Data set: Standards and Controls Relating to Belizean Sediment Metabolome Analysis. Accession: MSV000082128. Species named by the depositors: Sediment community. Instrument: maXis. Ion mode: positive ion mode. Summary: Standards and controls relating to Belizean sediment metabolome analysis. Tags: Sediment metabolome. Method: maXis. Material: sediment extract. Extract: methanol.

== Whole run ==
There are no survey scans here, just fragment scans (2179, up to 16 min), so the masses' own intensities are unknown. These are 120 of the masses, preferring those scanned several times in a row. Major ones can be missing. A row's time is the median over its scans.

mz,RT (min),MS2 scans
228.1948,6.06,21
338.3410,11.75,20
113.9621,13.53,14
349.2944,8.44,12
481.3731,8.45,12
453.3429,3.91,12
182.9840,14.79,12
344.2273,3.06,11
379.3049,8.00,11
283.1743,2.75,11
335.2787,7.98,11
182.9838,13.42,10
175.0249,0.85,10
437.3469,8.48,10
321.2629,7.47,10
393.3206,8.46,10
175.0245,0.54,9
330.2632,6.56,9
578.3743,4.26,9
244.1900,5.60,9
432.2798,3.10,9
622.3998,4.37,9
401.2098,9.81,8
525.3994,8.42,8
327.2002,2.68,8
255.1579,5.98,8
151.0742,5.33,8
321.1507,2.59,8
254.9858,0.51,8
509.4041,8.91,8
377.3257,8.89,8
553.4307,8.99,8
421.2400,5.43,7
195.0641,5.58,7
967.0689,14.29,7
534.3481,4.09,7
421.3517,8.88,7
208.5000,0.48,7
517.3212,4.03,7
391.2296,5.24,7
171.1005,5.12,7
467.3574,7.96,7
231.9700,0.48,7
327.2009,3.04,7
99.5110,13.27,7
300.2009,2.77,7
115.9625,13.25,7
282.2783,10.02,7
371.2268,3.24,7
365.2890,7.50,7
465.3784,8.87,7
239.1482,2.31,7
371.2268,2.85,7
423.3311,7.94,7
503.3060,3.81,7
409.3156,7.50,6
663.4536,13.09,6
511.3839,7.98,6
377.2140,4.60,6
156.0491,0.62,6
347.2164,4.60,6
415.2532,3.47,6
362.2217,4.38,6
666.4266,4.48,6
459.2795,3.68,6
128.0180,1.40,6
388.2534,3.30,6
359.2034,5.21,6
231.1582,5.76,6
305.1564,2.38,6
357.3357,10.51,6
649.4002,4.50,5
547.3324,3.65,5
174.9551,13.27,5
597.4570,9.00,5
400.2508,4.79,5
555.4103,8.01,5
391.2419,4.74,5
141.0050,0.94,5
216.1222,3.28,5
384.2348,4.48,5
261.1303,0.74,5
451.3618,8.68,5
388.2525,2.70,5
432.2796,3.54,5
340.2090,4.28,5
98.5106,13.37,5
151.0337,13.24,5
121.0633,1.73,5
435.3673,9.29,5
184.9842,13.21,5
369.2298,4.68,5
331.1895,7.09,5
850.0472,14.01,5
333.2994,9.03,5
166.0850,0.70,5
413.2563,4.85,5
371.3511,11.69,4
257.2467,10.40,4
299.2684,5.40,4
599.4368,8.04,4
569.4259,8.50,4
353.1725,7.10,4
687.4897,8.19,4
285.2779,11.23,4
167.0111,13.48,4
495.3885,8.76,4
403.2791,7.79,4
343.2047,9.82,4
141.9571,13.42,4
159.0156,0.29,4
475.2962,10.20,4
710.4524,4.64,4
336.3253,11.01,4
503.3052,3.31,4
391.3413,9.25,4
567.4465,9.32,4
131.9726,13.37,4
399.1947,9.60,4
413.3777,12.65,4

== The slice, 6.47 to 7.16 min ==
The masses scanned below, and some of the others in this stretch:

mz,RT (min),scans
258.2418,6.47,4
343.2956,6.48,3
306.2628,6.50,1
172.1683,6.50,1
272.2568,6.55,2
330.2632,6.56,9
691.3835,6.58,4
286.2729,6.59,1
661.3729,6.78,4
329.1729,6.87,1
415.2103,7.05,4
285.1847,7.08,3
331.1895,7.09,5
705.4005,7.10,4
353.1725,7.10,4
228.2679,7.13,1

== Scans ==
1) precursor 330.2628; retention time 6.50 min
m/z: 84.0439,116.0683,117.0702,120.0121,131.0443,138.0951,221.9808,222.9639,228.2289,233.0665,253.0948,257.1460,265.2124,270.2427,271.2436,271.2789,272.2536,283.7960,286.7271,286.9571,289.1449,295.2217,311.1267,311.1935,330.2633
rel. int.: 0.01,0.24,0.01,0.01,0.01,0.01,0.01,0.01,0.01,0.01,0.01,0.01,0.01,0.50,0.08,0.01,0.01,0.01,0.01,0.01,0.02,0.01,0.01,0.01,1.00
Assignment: Ion formula probably C18H36NO4+. This scan alone may not settle the call.

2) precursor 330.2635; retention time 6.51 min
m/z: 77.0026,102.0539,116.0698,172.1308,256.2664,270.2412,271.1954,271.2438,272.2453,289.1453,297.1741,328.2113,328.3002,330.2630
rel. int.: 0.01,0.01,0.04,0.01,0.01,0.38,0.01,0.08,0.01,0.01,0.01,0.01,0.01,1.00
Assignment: [M+H]+ of C18H35NO4; a weak lead is 3-[2-carboxyethyl(dodecyl)amino]propanoic acid, CCCCCCCCCCCCN(CCC(=O)O)CCC(=O)O or something close to it. This scan alone may not settle the call.
Fragment ions:
330.2630: C18H36NO4+ precursor
270.2412: C16H32NO2+ loss of C2H4O2
116.0698: C5H10NO2+

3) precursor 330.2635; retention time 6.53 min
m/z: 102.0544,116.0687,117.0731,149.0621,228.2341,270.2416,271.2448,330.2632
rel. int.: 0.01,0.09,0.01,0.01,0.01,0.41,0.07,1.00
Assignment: [M+H]+ of C18H35NO4; a weak lead is 3-[2-carboxyethyl(dodecyl)amino]propanoic acid, CCCCCCCCCCCCN(CCC(=O)O)CCC(=O)O or something close to it. This scan alone may not settle the call.
Fragment ions:
330.2632: C18H36NO4+ precursor
270.2416: C16H32NO2+ loss of C2H4O2

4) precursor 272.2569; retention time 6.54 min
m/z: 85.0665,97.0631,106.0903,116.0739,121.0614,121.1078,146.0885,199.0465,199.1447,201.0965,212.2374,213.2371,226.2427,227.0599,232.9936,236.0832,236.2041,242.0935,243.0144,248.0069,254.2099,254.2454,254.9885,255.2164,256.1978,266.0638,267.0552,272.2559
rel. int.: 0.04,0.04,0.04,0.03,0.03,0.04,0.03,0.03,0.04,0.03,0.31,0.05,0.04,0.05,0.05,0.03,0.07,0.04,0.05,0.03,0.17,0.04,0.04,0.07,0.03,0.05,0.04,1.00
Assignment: Ion formula probably C16H34NO2+. This scan alone may not settle the call.

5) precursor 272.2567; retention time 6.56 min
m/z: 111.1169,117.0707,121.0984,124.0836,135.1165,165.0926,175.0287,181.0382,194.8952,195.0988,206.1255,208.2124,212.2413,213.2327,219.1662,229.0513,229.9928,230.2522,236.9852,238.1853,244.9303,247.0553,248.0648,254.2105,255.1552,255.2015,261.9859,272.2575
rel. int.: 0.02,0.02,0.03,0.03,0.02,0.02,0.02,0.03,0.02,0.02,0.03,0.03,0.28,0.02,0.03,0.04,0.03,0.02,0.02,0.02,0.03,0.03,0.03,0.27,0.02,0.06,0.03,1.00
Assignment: Ion formula probably C16H34NO2+. This scan alone may not settle the call.

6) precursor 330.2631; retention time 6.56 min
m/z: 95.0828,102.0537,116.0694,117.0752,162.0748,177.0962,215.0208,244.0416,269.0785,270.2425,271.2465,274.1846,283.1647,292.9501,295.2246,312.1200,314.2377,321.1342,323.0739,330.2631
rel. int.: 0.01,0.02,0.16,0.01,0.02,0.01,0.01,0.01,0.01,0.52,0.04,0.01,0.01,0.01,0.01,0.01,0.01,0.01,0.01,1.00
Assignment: Ion formula probably C18H36NO4+. This scan alone may not settle the call.

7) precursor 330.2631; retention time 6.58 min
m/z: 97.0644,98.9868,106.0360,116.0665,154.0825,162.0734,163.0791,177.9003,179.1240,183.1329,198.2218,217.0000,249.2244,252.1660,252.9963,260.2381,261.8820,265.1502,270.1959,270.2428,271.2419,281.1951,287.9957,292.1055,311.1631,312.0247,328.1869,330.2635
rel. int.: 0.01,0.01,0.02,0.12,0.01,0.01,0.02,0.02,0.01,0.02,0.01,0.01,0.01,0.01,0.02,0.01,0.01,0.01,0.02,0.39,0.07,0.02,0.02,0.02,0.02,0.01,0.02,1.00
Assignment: Ion formula probably C18H36NO4+. This scan alone may not settle the call.

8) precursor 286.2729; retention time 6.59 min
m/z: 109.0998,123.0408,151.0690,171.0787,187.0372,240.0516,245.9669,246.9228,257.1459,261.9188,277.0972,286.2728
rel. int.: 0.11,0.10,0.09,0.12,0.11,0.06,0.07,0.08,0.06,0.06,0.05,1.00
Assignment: Ion formula probably C17H36NO2+.

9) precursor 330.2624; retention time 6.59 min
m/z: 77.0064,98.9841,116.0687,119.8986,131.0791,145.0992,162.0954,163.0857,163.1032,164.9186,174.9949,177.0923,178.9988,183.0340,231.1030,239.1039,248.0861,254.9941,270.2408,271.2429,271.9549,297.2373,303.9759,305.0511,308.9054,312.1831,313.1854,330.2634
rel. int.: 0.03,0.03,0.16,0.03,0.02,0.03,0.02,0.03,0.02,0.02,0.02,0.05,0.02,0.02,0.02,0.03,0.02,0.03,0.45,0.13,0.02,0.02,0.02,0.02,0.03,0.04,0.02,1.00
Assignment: [M+H]+ of C18H35NO4; a weak lead is 3-[2-carboxyethyl(dodecyl)amino]propanoic acid, CCCCCCCCCCCCN(CCC(=O)O)CCC(=O)O or something close to it. This scan alone may not settle the call.
Fragment ions:
330.2634: C18H36NO4+ precursor
270.2408: C16H32NO2+ loss of C2H4O2
145.0992: C11H13+

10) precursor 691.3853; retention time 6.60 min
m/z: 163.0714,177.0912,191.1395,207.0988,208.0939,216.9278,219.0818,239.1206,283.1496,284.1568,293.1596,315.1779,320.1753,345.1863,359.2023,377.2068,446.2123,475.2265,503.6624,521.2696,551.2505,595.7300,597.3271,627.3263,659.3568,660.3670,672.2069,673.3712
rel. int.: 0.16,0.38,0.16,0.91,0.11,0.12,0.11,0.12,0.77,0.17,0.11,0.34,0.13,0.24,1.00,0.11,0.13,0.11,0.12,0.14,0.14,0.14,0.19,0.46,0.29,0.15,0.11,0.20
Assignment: Neutral losses: H2O to 673.3712, CH4O to 659.3568. No formula scored well. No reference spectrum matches.

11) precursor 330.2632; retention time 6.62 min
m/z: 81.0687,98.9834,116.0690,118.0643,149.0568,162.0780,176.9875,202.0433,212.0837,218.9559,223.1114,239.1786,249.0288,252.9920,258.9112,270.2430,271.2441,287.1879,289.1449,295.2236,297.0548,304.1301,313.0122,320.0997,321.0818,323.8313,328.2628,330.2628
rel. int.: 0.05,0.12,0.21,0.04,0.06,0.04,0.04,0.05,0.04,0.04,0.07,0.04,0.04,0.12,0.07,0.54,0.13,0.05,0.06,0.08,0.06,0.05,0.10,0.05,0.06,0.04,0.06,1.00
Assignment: Ion formula probably C18H36NO4+.

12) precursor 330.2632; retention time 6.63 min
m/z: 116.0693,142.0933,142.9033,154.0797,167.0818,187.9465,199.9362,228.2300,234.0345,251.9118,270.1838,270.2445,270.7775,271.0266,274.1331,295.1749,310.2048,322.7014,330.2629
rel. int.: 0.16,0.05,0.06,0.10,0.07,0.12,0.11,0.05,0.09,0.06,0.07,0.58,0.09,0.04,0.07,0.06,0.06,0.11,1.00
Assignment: Likely formula C18H35NO4 ([M+H]+, ion C18H36NO4+).

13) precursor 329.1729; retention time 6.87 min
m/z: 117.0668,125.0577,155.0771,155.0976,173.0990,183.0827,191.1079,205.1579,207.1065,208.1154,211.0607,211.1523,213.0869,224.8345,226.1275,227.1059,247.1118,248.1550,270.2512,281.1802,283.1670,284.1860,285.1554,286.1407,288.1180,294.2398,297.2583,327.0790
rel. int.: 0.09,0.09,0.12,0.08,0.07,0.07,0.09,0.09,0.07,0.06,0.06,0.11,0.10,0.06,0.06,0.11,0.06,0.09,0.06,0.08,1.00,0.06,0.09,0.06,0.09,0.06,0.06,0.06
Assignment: Neutral losses: CH2O2 to 283.1670. Tentative formulas, best first: C20H25O4+, score 0.33. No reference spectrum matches.

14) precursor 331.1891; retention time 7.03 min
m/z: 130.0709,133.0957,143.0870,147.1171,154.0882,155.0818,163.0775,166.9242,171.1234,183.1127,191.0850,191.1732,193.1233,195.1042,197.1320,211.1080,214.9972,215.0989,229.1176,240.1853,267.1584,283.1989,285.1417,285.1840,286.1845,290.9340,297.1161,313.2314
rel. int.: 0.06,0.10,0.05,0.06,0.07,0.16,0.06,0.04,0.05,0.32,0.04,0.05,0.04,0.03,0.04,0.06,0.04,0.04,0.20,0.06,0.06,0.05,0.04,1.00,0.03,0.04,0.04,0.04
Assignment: Likely formula C20H26O4 ([M+H]+, ion C20H27O4+).
Possible structures for C20H26O4 [M+H]+ (probability):
Carnosol, CC(C)c1cc2c(c(O)c1O)C13CCCC(C)(C)C1CC2OC3=O: 17%
something else: 83%
Fragment ions:
285.1840: C19H25O2+ loss of CH2O2
267.1584: C15H23O4+ loss of C5H4

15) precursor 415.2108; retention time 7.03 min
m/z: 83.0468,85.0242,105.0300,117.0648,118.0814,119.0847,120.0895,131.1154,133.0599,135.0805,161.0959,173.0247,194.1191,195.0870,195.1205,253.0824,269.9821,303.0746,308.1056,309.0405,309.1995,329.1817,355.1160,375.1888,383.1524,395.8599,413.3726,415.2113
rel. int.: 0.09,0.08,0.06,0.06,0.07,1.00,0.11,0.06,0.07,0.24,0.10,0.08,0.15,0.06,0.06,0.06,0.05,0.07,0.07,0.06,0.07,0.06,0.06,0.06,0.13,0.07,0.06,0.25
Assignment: Composition C24H31O6+; not identified further.
Fragment ions:
415.2113: C24H31O6+ precursor
161.0959: C11H13O+
119.0847: C9H11+

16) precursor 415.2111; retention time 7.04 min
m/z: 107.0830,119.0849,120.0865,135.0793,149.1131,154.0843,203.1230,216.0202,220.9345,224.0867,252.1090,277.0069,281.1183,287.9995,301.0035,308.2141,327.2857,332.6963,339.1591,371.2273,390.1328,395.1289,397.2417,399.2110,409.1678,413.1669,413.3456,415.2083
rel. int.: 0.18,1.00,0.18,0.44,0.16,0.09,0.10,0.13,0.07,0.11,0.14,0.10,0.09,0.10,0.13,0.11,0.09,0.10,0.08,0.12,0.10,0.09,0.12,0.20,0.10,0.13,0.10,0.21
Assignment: Composition C24H31O6+; not identified further.

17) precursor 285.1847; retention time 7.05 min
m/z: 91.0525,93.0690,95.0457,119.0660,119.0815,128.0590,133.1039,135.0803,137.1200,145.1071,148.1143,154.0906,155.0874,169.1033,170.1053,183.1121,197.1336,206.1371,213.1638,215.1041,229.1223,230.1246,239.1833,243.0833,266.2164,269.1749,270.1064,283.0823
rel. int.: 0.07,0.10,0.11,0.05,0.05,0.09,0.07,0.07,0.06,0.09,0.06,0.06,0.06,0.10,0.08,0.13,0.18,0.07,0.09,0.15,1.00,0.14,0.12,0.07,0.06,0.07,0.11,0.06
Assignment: Composition C19H25O2+; not identified further. Possibly formed in the source.

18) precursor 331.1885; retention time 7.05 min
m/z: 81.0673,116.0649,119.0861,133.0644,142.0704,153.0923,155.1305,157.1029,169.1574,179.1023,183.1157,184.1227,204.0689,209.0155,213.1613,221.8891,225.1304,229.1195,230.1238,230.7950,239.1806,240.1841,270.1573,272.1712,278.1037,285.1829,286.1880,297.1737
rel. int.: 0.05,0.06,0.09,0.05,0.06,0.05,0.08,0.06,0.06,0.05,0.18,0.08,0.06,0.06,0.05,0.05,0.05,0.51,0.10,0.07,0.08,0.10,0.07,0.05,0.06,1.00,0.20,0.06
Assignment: Ion formula probably C20H27O4+.
Fragment ions:
285.1829: C19H25O2+ loss of CH2O2
183.1157: C14H15+ loss of C6H12O4
169.1574: C11H21O+ loss of C9H6O3
133.0644: C9H9O+ loss of C11H18O3

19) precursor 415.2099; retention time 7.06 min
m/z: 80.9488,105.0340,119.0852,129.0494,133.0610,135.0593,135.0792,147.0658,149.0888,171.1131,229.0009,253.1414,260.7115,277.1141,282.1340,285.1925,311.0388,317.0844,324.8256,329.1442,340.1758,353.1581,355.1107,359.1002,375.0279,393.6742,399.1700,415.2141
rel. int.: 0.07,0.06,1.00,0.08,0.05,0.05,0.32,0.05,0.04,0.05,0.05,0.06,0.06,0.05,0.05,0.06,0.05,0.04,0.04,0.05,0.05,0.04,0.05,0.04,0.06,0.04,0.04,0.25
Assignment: Ion formula probably C24H31O6+.
Possible structures for C24H30O6 [M+H]+ (probability):
CCc1ccc(C2OC3COC(c4ccc(CC)cc4)OC3C(C(O)CO)O2)cc1: 14%
Dimethyldibenzylidene sorbitol, Cc1ccc(C2OC3COC(c4ccc(C)c(C)c4)OC3C(C(O)CO)O2)cc1C: 11%
Cc1ccc(C2OC3COC(c4ccc(C)cc4C)OC3C(C(O)CO)O2)c(C)c1: 4%
something else: 71%
Fragment ions:
253.1414: C14H21O4+ loss of C10H10O2
135.0792: C9H11O+
119.0852: C9H11+

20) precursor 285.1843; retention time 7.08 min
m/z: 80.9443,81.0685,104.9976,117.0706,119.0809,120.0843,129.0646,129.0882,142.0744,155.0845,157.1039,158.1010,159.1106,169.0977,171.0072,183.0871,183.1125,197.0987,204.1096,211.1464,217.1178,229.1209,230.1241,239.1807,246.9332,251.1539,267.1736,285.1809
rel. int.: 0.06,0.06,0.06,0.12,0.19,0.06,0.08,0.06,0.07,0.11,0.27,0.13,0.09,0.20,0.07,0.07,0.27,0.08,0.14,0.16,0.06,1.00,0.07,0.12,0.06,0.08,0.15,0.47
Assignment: Composition C19H25O2+; not identified further.

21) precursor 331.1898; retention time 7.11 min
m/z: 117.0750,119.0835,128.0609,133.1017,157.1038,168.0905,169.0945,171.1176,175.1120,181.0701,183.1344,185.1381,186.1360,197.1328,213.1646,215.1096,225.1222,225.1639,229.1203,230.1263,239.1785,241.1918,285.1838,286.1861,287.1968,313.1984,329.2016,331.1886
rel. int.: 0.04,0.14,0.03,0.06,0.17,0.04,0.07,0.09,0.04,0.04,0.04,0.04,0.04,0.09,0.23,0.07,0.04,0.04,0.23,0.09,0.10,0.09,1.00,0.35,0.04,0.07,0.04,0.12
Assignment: Likely formula C20H26O4 ([M+H]+, ion C20H27O4+). Likely class: Prenol lipids.
Fragment ions:
331.1886: C20H27O4+ precursor
285.1838: C19H25O2+ loss of CH2O2
239.1785: C18H23+ loss of C2H4O4
229.1203: C15H17O2+ loss of C5H10O2

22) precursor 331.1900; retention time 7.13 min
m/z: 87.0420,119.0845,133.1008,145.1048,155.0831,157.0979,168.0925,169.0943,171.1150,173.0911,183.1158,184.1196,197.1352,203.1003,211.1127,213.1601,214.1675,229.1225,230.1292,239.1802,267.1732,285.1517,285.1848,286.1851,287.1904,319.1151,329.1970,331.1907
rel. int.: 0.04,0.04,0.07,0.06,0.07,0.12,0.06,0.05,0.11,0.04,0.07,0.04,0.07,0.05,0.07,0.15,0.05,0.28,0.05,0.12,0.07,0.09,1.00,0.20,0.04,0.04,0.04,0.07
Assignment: Likely formula C20H26O4 ([M+H]+, ion C20H27O4+).

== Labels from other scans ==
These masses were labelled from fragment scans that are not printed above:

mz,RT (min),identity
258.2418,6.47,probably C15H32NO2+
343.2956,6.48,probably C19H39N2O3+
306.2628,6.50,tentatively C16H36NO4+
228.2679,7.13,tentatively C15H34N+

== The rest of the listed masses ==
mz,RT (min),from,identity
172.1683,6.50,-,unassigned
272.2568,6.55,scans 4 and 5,tentatively C16H34NO2+
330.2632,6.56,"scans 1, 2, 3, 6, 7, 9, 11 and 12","tentatively 3-[2-carboxyethyl(dodecyl)amino]propanoic acid or an isomer, C18H35NO4 [M+H]+, usually a lab contaminant"
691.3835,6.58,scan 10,unassigned
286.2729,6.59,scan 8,tentatively C17H36NO2+
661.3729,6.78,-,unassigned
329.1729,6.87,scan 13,unassigned
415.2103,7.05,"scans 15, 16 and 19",C24H31O6+
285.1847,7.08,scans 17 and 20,probably C19H25O2+
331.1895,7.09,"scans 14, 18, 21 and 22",probably C20H26O4 [M+H]+
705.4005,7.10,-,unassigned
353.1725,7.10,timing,probably [M+Na]+ of the molecule that gives 331.1895 (C20H26O4)

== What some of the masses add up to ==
- At 7.09 min, 2 masses probably come from one molecule, C20H26O4: 331.1895 [M+H]+ and 353.1725 [M+Na]+.